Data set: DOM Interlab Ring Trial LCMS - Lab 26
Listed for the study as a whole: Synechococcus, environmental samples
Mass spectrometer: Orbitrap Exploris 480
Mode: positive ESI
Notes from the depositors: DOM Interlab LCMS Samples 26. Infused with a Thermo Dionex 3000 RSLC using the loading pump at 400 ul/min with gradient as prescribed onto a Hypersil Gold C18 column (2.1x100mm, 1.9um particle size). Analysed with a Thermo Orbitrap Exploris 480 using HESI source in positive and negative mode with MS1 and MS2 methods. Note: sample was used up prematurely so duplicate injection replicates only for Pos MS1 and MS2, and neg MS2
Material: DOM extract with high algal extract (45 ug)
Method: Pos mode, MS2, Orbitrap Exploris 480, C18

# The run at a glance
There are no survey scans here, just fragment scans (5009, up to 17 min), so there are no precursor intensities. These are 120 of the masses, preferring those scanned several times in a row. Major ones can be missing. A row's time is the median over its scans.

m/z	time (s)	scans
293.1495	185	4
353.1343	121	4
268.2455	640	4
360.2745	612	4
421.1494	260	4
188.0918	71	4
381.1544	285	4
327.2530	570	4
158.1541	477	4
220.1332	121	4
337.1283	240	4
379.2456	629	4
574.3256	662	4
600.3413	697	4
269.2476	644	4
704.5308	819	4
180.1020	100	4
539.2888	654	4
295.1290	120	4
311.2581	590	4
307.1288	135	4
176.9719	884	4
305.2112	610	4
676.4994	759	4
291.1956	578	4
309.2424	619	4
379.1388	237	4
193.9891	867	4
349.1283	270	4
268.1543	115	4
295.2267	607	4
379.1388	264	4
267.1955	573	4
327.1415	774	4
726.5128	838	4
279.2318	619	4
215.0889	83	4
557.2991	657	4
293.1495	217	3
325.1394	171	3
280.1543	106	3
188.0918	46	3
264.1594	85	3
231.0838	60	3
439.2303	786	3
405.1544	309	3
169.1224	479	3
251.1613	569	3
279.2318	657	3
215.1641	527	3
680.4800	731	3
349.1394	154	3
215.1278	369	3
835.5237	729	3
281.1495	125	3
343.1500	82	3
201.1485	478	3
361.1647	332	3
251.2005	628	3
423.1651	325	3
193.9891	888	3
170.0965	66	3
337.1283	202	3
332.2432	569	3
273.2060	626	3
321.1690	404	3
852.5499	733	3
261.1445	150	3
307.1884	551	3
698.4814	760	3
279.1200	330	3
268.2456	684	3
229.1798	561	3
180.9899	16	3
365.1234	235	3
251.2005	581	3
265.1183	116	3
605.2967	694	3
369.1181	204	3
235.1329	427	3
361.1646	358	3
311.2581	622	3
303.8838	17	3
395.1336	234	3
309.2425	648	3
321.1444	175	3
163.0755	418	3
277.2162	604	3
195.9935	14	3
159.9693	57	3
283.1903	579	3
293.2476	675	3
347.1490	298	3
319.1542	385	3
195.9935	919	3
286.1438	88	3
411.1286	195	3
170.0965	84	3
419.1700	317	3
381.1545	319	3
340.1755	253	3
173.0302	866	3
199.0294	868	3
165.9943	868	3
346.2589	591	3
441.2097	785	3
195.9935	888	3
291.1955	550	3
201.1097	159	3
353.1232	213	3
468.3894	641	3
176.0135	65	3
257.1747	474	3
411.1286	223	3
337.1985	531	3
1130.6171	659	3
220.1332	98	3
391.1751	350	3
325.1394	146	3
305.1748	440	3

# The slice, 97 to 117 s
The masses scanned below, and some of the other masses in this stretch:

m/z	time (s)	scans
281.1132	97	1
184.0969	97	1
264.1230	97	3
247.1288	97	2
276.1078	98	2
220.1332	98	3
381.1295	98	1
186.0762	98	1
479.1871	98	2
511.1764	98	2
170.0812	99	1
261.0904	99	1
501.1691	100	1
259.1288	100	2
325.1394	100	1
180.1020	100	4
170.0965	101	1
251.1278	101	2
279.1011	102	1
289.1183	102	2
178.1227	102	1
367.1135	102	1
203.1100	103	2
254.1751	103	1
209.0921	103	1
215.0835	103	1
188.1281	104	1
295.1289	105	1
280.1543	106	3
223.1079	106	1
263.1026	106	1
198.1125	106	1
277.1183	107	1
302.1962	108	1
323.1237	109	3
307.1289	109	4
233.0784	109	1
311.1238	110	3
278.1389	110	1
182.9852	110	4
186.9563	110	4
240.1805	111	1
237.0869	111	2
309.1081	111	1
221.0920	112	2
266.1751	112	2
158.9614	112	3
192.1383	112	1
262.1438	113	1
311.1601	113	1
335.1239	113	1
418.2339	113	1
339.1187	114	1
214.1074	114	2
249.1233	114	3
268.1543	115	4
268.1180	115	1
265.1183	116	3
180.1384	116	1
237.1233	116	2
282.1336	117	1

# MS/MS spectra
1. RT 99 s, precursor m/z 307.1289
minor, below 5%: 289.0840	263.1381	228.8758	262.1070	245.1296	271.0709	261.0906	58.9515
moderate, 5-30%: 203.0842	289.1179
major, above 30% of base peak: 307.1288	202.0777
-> Tentative composition C15H19N2O5+. The call may need more than this one scan.

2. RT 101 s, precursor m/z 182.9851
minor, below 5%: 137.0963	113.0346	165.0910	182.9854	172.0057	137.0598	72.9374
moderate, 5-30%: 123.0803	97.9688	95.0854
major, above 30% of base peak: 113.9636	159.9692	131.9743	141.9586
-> Reads as inorganic or metal-containing ion.

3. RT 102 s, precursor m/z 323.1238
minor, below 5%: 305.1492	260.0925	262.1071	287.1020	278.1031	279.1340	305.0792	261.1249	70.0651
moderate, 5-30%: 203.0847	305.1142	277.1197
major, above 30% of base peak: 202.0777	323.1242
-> Tentative composition C15H19N2O6+. The call may need more than this one scan.

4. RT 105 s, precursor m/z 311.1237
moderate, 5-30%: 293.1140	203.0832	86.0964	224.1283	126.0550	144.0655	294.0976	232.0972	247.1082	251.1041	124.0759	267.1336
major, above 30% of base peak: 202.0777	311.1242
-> The ion is C14H19N2O6+. A better scan would help confirm this.

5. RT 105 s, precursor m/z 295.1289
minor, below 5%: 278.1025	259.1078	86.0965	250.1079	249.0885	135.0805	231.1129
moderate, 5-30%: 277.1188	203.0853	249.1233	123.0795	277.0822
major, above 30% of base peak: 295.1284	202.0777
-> Tentative composition C14H19N2O5+. The call may need more than this one scan.

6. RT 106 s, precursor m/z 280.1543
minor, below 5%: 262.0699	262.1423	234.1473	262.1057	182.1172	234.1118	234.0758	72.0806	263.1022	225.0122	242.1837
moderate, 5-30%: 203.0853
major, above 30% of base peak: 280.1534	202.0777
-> Tentative composition C15H22NO4+. The call may need more than this one scan.

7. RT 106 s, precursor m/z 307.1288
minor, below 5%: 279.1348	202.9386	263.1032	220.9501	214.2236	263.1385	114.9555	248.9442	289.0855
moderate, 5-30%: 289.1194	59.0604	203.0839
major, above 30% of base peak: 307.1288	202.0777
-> Tentative composition C15H19N2O5+. The call may need more than this one scan.

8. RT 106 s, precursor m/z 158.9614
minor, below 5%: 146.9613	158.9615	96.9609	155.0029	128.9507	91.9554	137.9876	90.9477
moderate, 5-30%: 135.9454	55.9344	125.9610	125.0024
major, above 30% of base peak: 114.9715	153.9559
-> Reads as salt cluster ion.

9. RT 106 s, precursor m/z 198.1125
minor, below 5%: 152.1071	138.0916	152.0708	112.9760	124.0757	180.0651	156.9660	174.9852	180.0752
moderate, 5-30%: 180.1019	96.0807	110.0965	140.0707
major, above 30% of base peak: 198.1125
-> Likely formula C10H15NO3 ([M+H]+, ion C10H16NO3+).
Peaks: 198.1125: precursor; 180.1019: C10H14NO2+ (loss of H2O); 152.1071: C9H14NO+ (loss of CH2O2); 152.0708: C8H10NO2+ (loss of C2H6O); 140.0707: C7H10NO2+ (loss of C3H6O); 138.0916: C8H12NO+ (loss of C2H4O2); 110.0965: C7H12N+ (loss of C3H4O3); 96.0807: C6H10N+

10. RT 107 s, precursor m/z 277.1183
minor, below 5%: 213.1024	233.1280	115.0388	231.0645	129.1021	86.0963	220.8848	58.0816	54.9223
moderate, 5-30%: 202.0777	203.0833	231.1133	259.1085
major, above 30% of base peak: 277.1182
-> Tentative composition C14H17N2O4+.

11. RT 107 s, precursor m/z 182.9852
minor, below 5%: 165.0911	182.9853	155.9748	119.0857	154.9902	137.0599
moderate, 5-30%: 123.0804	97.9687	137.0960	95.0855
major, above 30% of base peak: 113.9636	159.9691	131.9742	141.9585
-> Reads as inorganic or metal-containing ion. A better scan would help confirm this.

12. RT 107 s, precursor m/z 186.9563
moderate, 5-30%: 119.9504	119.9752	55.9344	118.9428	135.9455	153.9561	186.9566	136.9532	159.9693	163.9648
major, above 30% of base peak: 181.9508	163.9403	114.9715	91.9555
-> Reads as inorganic or metal-containing ion.

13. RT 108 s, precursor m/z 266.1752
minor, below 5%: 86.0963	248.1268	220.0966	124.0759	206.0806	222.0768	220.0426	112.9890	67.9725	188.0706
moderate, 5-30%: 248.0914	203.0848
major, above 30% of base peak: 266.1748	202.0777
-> Tentative composition C15H24NO3+. The call may need more than this one scan.

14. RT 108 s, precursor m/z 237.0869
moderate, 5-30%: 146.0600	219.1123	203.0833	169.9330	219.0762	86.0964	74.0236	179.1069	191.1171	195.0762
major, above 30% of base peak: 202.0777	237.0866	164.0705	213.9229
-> Tentative composition C11H13N2O4+. The call may need more than this one scan.

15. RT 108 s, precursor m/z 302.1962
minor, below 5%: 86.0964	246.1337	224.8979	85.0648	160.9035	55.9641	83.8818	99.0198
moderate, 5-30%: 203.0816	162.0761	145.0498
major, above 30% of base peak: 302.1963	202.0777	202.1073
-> Fragments with one fitting formula: 162.0761 C6H12NO4+, 145.0498 C6H9O4+, 86.0964 C5H12N+.

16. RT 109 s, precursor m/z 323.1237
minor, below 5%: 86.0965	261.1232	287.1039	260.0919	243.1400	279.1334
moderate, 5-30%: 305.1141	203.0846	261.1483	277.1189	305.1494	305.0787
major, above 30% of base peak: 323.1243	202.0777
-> Tentative composition C15H19N2O6+. The call may need more than this one scan.

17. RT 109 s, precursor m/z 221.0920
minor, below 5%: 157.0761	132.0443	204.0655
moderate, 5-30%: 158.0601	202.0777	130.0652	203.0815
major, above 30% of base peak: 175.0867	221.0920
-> Tentatively Oxindolylalanine, NC(CC1C(=O)Nc2ccccc21)C(=O)O (C11H12N2O3, [M+H]+). Likely class: Indoles and derivatives.
Peaks: 221.0920: precursor; 175.0867: C10H11N2O+ (loss of CH2O2); 158.0601: C10H8NO+ (loss of CH5NO2); 157.0761: C10H9N2+ (loss of CH2O2 + H2O); 132.0443: C8H6NO+ (loss of C3H7NO2); 130.0652: C9H8N+ (loss of C2H5NO3)
Ranked candidates for C11H12N2O3 [M+H]+: Oxindolylalanine, NC(CC1C(=O)Nc2ccccc21)C(=O)O 64%; O=C(O)C1CC2c3ccccc3NOC2N1 4%; 2-(3-amino-2-oxo-3,4-dihydro-1H-quinolin-4-yl)acetic acid, NC1C(=O)Nc2ccccc2C1CC(=O)O 4%; O=C(O)C1CC2(O)c3ccccc3NC2N1 3%; none of these 25%

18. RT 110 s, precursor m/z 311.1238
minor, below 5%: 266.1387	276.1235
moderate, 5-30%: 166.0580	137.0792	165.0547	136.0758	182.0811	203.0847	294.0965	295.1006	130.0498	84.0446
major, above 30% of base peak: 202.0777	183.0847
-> The ion is C14H19N2O6+. Much of the strong signal is not assigned to this ion.

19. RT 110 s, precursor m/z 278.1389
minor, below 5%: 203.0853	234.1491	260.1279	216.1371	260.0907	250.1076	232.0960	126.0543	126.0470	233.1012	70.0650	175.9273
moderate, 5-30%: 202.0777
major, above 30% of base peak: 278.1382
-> Tentative composition C15H20NO4+. Another ion of the same compound would help confirm this.

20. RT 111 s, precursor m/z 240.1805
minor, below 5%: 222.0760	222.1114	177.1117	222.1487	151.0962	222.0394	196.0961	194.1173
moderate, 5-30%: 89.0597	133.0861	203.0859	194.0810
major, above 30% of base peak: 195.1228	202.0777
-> Tentative composition C10H26NO5+. The call may need more than this one scan.
Peaks: 195.1228: C8H19O5+ (loss of C2H7N); 177.1117: C8H17O4+; 89.0597: C4H9O2+
Ranked candidates for C10H22O5 [M+NH4]+: 3,6,9,12-Tetraoxatetradecan-1-ol, CCOCCOCCOCCOCCO 31%; none of these 69%

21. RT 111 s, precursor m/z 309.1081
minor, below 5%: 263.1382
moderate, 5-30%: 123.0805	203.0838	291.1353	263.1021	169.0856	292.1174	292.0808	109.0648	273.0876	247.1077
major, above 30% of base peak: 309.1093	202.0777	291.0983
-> Tentative composition C14H17N2O6+. The call may need more than this one scan.

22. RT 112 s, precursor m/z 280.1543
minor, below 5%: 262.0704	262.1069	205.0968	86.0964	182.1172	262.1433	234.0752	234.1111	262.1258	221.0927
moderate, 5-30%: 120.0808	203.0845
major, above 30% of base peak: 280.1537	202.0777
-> Tentative composition C15H22NO4+. The call may need more than this one scan.

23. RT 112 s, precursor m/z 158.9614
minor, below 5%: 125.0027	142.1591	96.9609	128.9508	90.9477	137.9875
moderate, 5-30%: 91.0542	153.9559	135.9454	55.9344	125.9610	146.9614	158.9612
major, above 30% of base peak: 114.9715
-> Reads as salt cluster ion.

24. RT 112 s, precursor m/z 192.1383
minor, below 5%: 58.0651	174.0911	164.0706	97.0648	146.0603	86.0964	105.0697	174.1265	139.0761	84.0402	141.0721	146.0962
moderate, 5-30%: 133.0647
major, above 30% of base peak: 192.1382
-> The ion is C12H18NO+.
Peaks: 192.1382: precursor; 146.0962: C10H12N+ (loss of C2H6O); 133.0647: C9H9O+ (loss of C3H9N); 105.0697: C8H9+ (loss of C4H9NO); 97.0648: C6H9O+ (loss of C6H9N); 86.0964: C5H12N+; 58.0651: C3H8N+

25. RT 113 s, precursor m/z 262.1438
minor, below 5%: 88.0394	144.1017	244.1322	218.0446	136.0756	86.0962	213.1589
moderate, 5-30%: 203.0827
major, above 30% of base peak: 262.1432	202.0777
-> Fragments with one fitting formula: 144.1017 C7H14NO2+, 88.0394 C3H6NO2+.

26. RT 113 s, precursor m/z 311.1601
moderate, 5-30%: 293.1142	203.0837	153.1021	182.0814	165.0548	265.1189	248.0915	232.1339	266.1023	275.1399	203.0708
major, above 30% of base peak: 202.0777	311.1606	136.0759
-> Tentative composition C15H23N2O5+. The call may need more than this one scan.

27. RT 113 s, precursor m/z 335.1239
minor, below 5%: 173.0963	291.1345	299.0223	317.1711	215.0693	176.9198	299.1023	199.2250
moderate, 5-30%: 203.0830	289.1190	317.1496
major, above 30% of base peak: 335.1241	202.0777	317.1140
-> Losses from the precursor: H2O to 317.1140, CH2O2 to 289.1190. Ranked ion formulas (unconfirmed): C16H19N2O6+ 0.91. Top candidate: [M+H]+ of C16H18N2O6. Under C16H19N2O6+: assigned product ions: 317.1140 C16H17N2O5+, 291.1345 C15H19N2O4+, 289.1190 C15H17N2O4+, 215.0693 C13H11O3+, 173.0963 C12H13O+.

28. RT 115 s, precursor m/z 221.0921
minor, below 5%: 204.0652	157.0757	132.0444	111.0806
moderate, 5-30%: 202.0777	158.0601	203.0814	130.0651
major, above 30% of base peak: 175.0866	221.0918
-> Tentatively Oxindolylalanine, NC(CC1C(=O)Nc2ccccc21)C(=O)O (C11H12N2O3, [M+H]+).
Peaks: 221.0918: precursor; 175.0866: C10H11N2O+ (loss of CH2O2); 158.0601: C10H8NO+ (loss of CH5NO2); 130.0651: C9H8N+ (loss of C2H5NO3)
Ranked candidates for C11H12N2O3 [M+H]+: Oxindolylalanine, NC(CC1C(=O)Nc2ccccc21)C(=O)O 62%; O=C(O)C1CC2c3ccccc3NOC2N1 4%; 2-(3-amino-2-oxo-3,4-dihydro-1H-quinolin-4-yl)acetic acid, NC1C(=O)Nc2ccccc2C1CC(=O)O 4%; O=C(O)C1CC2(O)c3ccccc3NC2N1 3%; none of these 27%

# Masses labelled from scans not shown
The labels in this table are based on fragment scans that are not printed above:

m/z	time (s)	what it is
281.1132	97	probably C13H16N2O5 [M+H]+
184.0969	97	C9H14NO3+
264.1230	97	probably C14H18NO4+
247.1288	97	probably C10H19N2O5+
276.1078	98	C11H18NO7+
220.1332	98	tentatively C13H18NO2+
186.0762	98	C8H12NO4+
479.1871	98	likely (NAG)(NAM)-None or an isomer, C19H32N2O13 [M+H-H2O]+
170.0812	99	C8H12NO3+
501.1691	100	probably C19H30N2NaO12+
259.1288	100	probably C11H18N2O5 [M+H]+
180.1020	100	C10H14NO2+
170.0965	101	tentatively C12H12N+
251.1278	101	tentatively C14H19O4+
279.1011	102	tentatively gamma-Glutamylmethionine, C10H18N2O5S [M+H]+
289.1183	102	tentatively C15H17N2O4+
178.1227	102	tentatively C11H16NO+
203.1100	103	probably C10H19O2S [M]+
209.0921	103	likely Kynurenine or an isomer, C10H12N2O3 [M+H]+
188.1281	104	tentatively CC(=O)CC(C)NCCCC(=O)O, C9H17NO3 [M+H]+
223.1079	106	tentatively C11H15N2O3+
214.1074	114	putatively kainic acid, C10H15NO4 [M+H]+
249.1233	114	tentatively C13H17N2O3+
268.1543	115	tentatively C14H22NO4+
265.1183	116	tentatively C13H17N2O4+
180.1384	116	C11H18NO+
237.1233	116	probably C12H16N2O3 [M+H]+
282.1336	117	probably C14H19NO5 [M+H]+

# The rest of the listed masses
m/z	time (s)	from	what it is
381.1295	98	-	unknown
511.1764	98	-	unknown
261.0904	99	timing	probably [M+H-H2O]+ of the molecule that gives 279.1011 (tentatively gamma-Glutamylmethionine)
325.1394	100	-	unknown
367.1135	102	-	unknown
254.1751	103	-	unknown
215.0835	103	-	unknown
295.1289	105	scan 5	tentatively C14H19N2O5+
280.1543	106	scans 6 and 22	tentatively C15H22NO4+
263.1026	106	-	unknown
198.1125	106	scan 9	probably C10H15NO3 [M+H]+
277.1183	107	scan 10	tentatively C14H17N2O4+
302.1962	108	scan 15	unknown
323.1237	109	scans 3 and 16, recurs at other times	tentatively C15H19N2O6+ (perhaps background, or a peak's tail)
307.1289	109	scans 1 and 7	tentatively C15H19N2O5+
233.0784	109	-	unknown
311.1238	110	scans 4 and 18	probably C14H19N2O6+
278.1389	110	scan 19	tentatively C15H20NO4+
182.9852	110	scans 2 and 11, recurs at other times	probably an inorganic or metal-containing ion (perhaps background, or a peak's tail)
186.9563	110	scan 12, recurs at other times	probably an inorganic or metal-containing ion (perhaps background, or a peak's tail)
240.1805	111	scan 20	tentatively C10H26NO5+
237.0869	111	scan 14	tentatively C11H13N2O4+
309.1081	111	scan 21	tentatively C14H17N2O6+
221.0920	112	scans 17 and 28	tentatively Oxindolylalanine, C11H12N2O3 [M+H]+
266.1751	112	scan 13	tentatively C15H24NO3+
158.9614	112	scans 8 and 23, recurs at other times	probably a salt cluster ion (perhaps background, or a peak's tail)
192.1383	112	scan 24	C12H18NO+
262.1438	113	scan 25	unknown
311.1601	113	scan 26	tentatively C15H23N2O5+
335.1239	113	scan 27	unknown
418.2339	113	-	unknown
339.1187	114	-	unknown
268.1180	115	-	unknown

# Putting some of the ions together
- At 102 s, 2 masses probably come from one molecule, tentatively gamma-Glutamylmethionine (C10H18N2O5S): 279.1011 [M+H]+ and 261.0904 [M+H-H2O]+.